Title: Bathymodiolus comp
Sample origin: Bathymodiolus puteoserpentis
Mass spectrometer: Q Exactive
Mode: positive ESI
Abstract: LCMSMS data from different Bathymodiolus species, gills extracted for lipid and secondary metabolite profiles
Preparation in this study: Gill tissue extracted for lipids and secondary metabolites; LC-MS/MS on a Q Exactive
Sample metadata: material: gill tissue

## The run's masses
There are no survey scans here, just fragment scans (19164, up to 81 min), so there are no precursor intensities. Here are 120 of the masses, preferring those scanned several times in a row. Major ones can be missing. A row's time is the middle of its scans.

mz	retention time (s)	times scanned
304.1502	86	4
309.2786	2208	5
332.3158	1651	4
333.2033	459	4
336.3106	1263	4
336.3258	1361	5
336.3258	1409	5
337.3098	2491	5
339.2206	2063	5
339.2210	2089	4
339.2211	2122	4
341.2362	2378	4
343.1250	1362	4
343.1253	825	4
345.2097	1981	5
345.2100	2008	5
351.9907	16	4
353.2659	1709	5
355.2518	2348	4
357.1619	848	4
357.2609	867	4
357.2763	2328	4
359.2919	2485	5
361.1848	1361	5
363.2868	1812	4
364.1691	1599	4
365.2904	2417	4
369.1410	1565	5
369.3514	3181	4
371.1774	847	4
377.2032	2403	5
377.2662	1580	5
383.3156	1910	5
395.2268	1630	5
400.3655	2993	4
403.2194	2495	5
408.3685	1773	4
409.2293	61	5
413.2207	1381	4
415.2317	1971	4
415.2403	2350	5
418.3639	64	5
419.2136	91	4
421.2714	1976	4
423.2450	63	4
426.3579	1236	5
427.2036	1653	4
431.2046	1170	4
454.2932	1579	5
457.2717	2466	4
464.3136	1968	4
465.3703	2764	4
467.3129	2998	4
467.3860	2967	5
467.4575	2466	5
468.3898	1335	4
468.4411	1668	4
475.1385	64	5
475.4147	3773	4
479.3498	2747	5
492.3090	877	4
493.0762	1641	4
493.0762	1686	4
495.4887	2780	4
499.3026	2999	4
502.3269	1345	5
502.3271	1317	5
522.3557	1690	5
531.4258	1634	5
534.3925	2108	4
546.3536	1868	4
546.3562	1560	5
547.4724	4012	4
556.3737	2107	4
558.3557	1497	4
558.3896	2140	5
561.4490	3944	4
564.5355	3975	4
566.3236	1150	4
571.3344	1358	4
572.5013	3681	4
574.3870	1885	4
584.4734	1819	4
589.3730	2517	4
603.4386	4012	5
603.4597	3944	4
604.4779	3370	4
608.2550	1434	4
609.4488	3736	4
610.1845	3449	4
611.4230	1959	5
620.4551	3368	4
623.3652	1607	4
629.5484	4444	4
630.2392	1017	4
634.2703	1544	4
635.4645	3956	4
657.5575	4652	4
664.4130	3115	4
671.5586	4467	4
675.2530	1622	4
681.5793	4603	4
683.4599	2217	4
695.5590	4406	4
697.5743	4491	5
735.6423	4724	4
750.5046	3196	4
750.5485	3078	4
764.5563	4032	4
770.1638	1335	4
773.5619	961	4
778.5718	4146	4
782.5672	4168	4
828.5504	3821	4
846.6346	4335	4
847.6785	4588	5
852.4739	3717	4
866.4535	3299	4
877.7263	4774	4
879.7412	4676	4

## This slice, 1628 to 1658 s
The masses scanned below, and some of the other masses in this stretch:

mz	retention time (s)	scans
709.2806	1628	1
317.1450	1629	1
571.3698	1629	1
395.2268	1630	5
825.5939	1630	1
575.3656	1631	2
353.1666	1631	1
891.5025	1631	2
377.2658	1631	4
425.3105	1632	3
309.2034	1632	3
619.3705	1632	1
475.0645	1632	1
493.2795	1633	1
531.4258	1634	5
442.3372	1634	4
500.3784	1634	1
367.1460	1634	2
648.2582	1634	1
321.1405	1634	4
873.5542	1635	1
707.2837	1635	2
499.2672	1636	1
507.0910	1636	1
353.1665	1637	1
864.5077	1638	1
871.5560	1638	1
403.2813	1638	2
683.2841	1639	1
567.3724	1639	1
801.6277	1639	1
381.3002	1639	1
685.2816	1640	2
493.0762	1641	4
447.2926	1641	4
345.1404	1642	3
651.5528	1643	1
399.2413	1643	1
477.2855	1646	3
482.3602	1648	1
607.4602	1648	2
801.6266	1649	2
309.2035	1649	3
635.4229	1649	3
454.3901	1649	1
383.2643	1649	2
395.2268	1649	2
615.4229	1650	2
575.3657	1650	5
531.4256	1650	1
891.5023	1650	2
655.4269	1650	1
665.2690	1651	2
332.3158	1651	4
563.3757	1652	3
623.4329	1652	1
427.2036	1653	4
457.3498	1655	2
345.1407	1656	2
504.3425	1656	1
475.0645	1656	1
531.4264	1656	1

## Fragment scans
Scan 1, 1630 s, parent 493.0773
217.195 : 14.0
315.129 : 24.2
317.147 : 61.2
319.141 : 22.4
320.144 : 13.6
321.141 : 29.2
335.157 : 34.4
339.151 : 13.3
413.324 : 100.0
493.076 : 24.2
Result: Formula: undetermined. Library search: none.

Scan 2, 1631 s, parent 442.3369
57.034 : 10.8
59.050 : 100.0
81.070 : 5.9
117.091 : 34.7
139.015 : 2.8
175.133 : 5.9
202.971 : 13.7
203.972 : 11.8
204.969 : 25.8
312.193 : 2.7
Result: [M+NH4]+ of C21H44O8; probably PPG (7), CC(O)COC(C)COC(C)COC(C)COC(C)COC(C)COC(C)CO or a near isomer. Estimated probability 0.83. Class: Organooxygen compounds.
Peaks:
  57.034 C3H5O+
  59.050 C3H7O+
  81.070 C6H9+
  117.091 C6H13O2+
  175.133 C9H19O3+
Ranked candidates for C21H44O8 [M+NH4]+:
  PPG (7), CC(O)COC(C)COC(C)COC(C)COC(C)COC(C)COC(C)CO: 42%
  not listed: 58%

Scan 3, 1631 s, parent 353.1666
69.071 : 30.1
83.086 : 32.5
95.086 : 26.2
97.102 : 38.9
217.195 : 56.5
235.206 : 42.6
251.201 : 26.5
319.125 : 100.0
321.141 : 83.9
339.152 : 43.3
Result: Mass differences fit CH4O to 321.141. Low-mass fragments fit 97.102 C7H13+, 95.086 C7H11+, 83.086 C6H11+, 69.071 C5H9+. Formula candidates: C23H26ClO+, score 0.25. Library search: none.

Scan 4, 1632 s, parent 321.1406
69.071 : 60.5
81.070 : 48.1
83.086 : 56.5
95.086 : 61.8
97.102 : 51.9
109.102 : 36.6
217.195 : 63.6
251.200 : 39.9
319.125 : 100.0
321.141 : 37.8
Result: Low-mass fragments fit 109.102 C8H13+, 97.102 C7H13+, 95.086 C7H11+, 83.086 C6H11+, 81.070 C6H9+, 69.071 C5H9+. Formula: undetermined. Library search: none.

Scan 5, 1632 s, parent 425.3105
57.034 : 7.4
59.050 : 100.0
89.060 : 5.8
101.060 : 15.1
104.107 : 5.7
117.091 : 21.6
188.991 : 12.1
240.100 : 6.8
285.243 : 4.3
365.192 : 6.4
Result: [M+H]+ of C21H44O8; best candidate, uncertain: PPG (7), CC(O)COC(C)COC(C)COC(C)COC(C)COC(C)COC(C)CO. Estimated probability 0.69. Class: Organooxygen compounds.
Peaks:
  57.034 C3H5O+
  59.050 C3H7O+
  89.060 C4H9O2+
  101.060 C5H9O2+
  117.091 C6H13O2+
Ranked candidates for C21H44O8 [M+H]+:
  PPG (7), CC(O)COC(C)COC(C)COC(C)COC(C)COC(C)COC(C)CO: 69%
  not listed: 31%

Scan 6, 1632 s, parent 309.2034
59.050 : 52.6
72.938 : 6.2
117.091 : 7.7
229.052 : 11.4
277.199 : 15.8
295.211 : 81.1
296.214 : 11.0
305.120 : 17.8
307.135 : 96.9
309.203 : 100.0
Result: Tentative composition C16H30NaO4+. This spectrum alone may not be enough to confirm it. Much of the strong signal is not assigned to this ion.

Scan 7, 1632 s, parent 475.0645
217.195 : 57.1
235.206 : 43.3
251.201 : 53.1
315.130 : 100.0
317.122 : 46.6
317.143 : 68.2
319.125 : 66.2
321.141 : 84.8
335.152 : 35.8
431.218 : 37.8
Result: Formula: undetermined. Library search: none.

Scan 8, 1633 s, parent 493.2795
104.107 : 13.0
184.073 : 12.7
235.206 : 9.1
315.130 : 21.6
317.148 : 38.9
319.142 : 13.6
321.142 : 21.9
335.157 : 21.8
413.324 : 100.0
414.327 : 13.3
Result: Mass differences fit SO3 to 413.324. Low-mass fragments fit 104.107 C5H14NO+. Formula: undetermined. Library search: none.

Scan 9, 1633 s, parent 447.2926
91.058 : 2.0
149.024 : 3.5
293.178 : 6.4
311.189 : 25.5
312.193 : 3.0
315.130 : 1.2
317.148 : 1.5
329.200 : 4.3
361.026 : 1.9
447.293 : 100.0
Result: Ion formula C21H44NaO8+; adduct and structure open. This ion alone may not settle the call.

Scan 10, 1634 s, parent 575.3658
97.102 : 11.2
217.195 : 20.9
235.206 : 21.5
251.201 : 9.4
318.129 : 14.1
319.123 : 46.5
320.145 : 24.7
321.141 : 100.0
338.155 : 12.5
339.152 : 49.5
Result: Low-mass fragments fit 97.102 C7H13+. Formula: undetermined. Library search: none.

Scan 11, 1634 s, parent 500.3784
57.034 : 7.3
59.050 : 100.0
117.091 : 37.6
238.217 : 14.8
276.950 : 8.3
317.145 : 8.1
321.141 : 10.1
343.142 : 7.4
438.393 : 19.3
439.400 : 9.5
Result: Likely PPG (8), CC(O)COC(C)COC(C)COC(C)COC(C)COC(C)COC(C)COC(C)CO (C24H50O9, [M+NH4]+). Estimated probability 0.82.
Peaks:
  57.034 C3H5O+
  59.050 C3H7O+
  117.091 C6H13O2+
  238.217 C15H28NO+
Ranked candidates for C24H50O9 [M+NH4]+:
  PPG (8), CC(O)COC(C)COC(C)COC(C)COC(C)COC(C)COC(C)COC(C)CO: 82%
  not listed: 18%

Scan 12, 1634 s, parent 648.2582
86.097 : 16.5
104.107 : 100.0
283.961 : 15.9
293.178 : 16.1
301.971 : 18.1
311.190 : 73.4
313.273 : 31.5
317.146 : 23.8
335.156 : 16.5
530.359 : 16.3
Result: Low-mass fragments fit 104.107 C5H14NO+, 86.097 C5H12N+. Formula: undetermined. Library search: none.

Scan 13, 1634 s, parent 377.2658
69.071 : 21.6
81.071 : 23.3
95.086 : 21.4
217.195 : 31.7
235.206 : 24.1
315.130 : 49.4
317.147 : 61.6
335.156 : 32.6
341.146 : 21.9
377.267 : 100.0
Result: Low-mass fragments fit 95.086 C7H11+, 81.071 C6H9+, 69.071 C5H9+. Formula: undetermined. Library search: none.

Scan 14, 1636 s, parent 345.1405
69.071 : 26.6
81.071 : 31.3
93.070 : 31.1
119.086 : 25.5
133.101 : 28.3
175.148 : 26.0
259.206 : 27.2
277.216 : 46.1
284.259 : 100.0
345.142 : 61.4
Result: Low-mass fragments fit 133.101 C10H13+, 119.086 C9H11+, 93.070 C7H9+, 81.071 C6H9+, 69.071 C5H9+. Formula: undetermined. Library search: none.

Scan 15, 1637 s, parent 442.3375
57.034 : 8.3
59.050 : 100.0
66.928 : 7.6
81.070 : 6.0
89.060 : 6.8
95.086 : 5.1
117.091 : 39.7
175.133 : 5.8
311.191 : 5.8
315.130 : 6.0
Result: [M+NH4]+ of C21H44O8; probably PPG (7), CC(O)COC(C)COC(C)COC(C)COC(C)COC(C)COC(C)CO or a near isomer. Estimated probability 0.89. Class: Organooxygen compounds.
Peaks:
  57.034 C3H5O+
  59.050 C3H7O+
  81.070 C6H9+
  89.060 C4H9O2+
  95.086 C7H11+
  117.091 C6H13O2+
  175.133 C9H19O3+
Ranked candidates for C21H44O8 [M+NH4]+:
  PPG (7), CC(O)COC(C)COC(C)COC(C)COC(C)COC(C)COC(C)CO: 32%
  CC(O)COCC(C)OCC(C)OCC(C)OCC(C)OCC(C)OCC(C)O: 6%
  not listed: 62%

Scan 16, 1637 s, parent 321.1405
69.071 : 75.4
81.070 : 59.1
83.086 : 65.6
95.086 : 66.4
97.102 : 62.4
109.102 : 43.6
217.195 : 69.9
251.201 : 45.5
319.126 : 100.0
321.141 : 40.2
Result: Low-mass fragments fit 109.102 C8H13+, 97.102 C7H13+, 95.086 C7H11+, 83.086 C6H11+, 81.070 C6H9+, 69.071 C5H9+. Formula: undetermined. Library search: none.

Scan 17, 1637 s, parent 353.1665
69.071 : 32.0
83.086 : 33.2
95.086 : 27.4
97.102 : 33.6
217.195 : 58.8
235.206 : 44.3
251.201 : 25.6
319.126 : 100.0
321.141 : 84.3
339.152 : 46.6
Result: Mass differences fit CH4O to 321.141. Low-mass fragments fit 97.102 C7H13+, 95.086 C7H11+, 83.086 C6H11+, 69.071 C5H9+. Formula candidates: C23H26ClO+, score 0.15. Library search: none.

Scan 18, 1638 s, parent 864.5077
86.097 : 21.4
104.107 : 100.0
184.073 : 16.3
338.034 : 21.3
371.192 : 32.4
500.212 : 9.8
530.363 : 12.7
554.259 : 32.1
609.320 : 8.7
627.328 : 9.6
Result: Low-mass fragments fit 104.107 C5H14NO+, 86.097 C5H12N+. Formula: undetermined. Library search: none.

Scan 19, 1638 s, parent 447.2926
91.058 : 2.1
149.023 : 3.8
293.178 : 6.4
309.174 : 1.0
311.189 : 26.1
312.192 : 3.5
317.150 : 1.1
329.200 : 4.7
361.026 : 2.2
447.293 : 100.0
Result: Ion formula C21H44NaO8+; adduct and structure open. This ion alone may not settle the call.

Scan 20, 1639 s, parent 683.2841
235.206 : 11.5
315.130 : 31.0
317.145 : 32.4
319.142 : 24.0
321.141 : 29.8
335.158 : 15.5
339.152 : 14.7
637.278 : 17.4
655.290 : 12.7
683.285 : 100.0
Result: Mass differences fit CO to 655.290. Formula: undetermined. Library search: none.

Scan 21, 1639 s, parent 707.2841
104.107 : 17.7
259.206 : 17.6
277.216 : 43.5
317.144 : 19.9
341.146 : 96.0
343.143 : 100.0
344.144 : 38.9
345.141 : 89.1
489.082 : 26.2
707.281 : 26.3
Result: Low-mass fragments fit 104.107 C5H14NO+. Formula candidates: C34H47N2O12S+, score 0.09. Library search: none.

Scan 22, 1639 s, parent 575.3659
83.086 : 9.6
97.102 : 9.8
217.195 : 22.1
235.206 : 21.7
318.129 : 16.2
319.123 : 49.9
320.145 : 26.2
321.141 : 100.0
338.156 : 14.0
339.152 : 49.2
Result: Low-mass fragments fit 97.102 C7H13+, 83.086 C6H11+. Formula: undetermined. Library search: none.

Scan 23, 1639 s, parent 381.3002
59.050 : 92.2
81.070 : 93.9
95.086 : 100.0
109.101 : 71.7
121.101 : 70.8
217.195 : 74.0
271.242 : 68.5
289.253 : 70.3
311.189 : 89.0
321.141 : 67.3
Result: Likely formula C23H40O4 ([M+H]+, ion C23H41O4+). Estimated probability 0.81.
Peaks:
  59.050 C3H7O+
  81.070 C6H9+
  95.086 C7H11+
  109.101 C8H13+
  121.101 C9H13+
  217.195 C16H25+
  289.253 C20H33O+ (loss of C3H8O3)

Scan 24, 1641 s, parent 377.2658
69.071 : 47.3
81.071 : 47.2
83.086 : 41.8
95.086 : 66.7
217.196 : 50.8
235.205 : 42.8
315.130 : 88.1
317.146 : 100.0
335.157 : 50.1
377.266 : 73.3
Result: Low-mass fragments fit 95.086 C7H11+, 83.086 C6H11+, 81.071 C6H9+, 69.071 C5H9+. Formula: undetermined. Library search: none.

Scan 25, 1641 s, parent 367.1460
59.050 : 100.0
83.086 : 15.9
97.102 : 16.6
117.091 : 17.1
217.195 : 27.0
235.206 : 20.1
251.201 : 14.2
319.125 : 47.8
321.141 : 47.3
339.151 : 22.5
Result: Mass differences fit CO to 339.151, CH2O2 to 321.141. Low-mass fragments fit 117.091 C6H13O2+, 97.102 C7H13+, 83.086 C6H11+, 59.050 C3H7O+. Formula candidates: C21H20FN2O3+, score 0.31. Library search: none.

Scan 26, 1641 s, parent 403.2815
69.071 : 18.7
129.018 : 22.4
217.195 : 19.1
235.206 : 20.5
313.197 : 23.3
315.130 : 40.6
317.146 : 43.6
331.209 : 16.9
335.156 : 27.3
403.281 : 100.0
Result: Ion formula C23H40NaO4+; adduct and structure open. This ion alone may not settle the call.

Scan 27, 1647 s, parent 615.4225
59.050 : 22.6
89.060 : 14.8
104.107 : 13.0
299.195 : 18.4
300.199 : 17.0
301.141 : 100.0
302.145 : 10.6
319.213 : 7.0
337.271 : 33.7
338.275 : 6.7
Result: Low-mass fragments fit 104.107 C5H14NO+, 89.060 C4H9O2+, 59.050 C3H7O+. Formula: undetermined. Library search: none.

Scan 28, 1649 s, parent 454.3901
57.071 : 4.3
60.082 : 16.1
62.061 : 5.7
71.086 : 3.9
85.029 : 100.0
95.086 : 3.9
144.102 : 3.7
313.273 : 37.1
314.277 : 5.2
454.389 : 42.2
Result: Ion formula C27H52NO4+; adduct and structure open. Estimated probability 0.99. Class: Fatty Acyls.
Peaks:
  57.071 C4H9+
  60.082 C3H10N+
  62.061 C2H8NO+
  85.029 C4H5O2+
  454.389 precursor

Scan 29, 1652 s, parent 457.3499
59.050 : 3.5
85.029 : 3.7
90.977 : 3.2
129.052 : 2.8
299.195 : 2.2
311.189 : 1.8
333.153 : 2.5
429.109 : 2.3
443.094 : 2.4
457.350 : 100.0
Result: Low-mass fragments fit 85.029 C4H5O2+. Formula: undetermined. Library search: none.

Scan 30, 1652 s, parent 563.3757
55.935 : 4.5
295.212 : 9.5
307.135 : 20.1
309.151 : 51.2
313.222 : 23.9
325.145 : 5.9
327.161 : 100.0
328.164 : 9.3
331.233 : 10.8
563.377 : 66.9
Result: Ion formula C27H56NaO10+; adduct and structure open. This ion alone may not settle the call.

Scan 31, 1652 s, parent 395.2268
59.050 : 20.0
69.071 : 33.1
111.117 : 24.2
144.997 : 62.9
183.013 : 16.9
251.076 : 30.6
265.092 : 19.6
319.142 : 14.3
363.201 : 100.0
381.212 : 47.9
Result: Mass differences fit CH4O to 363.201. Low-mass fragments fit 111.117 C8H15+, 69.071 C5H9+, 59.050 C3H7O+. Formula: undetermined. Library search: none.

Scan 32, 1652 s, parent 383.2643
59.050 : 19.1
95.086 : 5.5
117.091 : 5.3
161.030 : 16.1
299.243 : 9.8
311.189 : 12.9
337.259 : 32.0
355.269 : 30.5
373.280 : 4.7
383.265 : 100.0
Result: Tentative composition C18H39O8+. This spectrum alone may not be enough to confirm it.

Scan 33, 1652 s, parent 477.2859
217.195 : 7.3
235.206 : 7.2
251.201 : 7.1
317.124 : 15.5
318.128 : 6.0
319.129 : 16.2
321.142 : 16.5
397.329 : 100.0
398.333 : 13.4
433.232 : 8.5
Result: Likely formula C22H46O7S ([M+Na]+, ion C22H46NaO7S+). Estimated probability 0.81. Class: Organic sulfuric acids and derivatives.
Peaks:
  217.195 C16H25+
  235.206 C16H27O+
  251.201 C16H27O2+
  397.329 C22H46NaO4+ (loss of SO3)
Ranked candidates for C22H46O7S [M+Na]+:
  2-[2-(2-hexadecoxyethoxy)ethoxy]ethyl hydrogen sulfate, CCCCCCCCCCCCCCCCOCCOCCOCCOS(=O)(=O)O: 26%
  not listed: 74%

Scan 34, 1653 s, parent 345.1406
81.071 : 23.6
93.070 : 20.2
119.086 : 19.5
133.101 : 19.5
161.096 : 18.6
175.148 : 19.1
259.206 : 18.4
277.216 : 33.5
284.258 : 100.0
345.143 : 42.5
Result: Low-mass fragments fit 133.101 C10H13+, 119.086 C9H11+, 93.070 C7H9+, 81.071 C6H9+. Formula: undetermined. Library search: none.

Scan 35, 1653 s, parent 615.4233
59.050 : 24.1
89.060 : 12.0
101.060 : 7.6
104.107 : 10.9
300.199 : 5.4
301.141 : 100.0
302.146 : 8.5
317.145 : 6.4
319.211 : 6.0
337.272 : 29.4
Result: Low-mass fragments fit 104.107 C5H14NO+, 101.060 C5H9O2+, 89.060 C4H9O2+, 59.050 C3H7O+. Formula: undetermined. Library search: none.

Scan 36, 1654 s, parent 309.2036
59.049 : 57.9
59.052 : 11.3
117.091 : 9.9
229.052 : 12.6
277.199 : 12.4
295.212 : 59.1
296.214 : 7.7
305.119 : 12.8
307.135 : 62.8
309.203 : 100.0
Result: Tentative composition C16H30NaO4+. This scan alone may not settle the call.

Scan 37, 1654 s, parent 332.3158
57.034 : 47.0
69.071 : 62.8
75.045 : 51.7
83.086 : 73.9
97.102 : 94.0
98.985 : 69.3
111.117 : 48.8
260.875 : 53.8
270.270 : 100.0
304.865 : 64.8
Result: Tentative composition C19H42NO3+. Estimated probability 0.86.
Peaks:
  57.034 C3H5O+
  69.071 C5H9+
  75.045 C3H7O2+
  83.086 C6H11+
  97.102 C7H13+
  111.117 C8H15+

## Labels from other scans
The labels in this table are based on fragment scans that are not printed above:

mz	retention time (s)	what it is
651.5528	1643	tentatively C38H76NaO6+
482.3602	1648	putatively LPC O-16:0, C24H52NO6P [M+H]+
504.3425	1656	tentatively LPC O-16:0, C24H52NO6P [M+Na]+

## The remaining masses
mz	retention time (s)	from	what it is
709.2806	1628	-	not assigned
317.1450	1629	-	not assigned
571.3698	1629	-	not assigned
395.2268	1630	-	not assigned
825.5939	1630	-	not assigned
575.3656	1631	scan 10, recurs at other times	not assigned (perhaps background, or a peak's tail)
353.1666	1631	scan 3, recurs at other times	not assigned (perhaps background, or a peak's tail)
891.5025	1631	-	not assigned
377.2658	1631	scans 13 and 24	not assigned
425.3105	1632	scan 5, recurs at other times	tentatively PPG (7), C21H44O8 [M+H]+, usually a lab contaminant (perhaps background, or a peak's tail)
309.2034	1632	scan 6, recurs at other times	tentatively C16H30NaO4+ (the spectrum may be mixed) (perhaps background, or a peak's tail)
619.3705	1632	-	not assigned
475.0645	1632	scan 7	not assigned
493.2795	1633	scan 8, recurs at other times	not assigned (perhaps background, or a peak's tail)
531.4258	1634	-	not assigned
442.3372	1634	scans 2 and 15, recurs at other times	likely PPG (7) or an isomer, C21H44O8 [M+NH4]+, usually a lab contaminant (perhaps background, or a peak's tail)
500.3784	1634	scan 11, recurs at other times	likely PPG (8), C24H50O9 [M+NH4]+, usually a lab contaminant (perhaps background, or a peak's tail)
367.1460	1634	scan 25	not assigned
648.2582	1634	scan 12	not assigned
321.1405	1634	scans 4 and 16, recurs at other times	not assigned (perhaps background, or a peak's tail)
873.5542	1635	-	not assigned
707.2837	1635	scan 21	not assigned
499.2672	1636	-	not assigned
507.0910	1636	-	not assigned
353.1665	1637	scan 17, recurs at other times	not assigned (perhaps background, or a peak's tail)
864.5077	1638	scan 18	not assigned
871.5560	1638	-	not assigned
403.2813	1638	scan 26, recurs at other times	probably C23H40NaO4+ (perhaps background, or a peak's tail)
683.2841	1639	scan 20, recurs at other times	not assigned (perhaps background, or a peak's tail)
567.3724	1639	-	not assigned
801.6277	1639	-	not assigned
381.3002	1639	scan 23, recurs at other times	probably C23H40O4 [M+H]+ (perhaps background, or a peak's tail)
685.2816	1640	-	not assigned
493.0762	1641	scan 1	not assigned
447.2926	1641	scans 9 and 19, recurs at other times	probably C21H44NaO8+ (perhaps background, or a peak's tail)
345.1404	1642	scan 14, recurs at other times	not assigned (perhaps background, or a peak's tail)
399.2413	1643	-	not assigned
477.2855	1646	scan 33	probably C22H46O7S [M+Na]+
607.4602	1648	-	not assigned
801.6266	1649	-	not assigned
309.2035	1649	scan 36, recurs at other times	tentatively C16H30NaO4+ (perhaps background, or a peak's tail)
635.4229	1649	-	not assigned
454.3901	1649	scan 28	C27H52NO4+
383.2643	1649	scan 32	tentatively C18H39O8+
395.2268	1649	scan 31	not assigned
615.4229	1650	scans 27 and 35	not assigned
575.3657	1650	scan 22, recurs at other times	not assigned (perhaps background, or a peak's tail)
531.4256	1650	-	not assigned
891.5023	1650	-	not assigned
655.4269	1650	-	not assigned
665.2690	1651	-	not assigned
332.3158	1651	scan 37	tentatively C19H42NO3+
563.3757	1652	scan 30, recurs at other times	probably C27H56NaO10+ (perhaps background, or a peak's tail)
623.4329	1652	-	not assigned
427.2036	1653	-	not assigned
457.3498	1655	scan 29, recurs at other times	not assigned (perhaps background, or a peak's tail)
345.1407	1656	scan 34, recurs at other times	not assigned (perhaps background, or a peak's tail)
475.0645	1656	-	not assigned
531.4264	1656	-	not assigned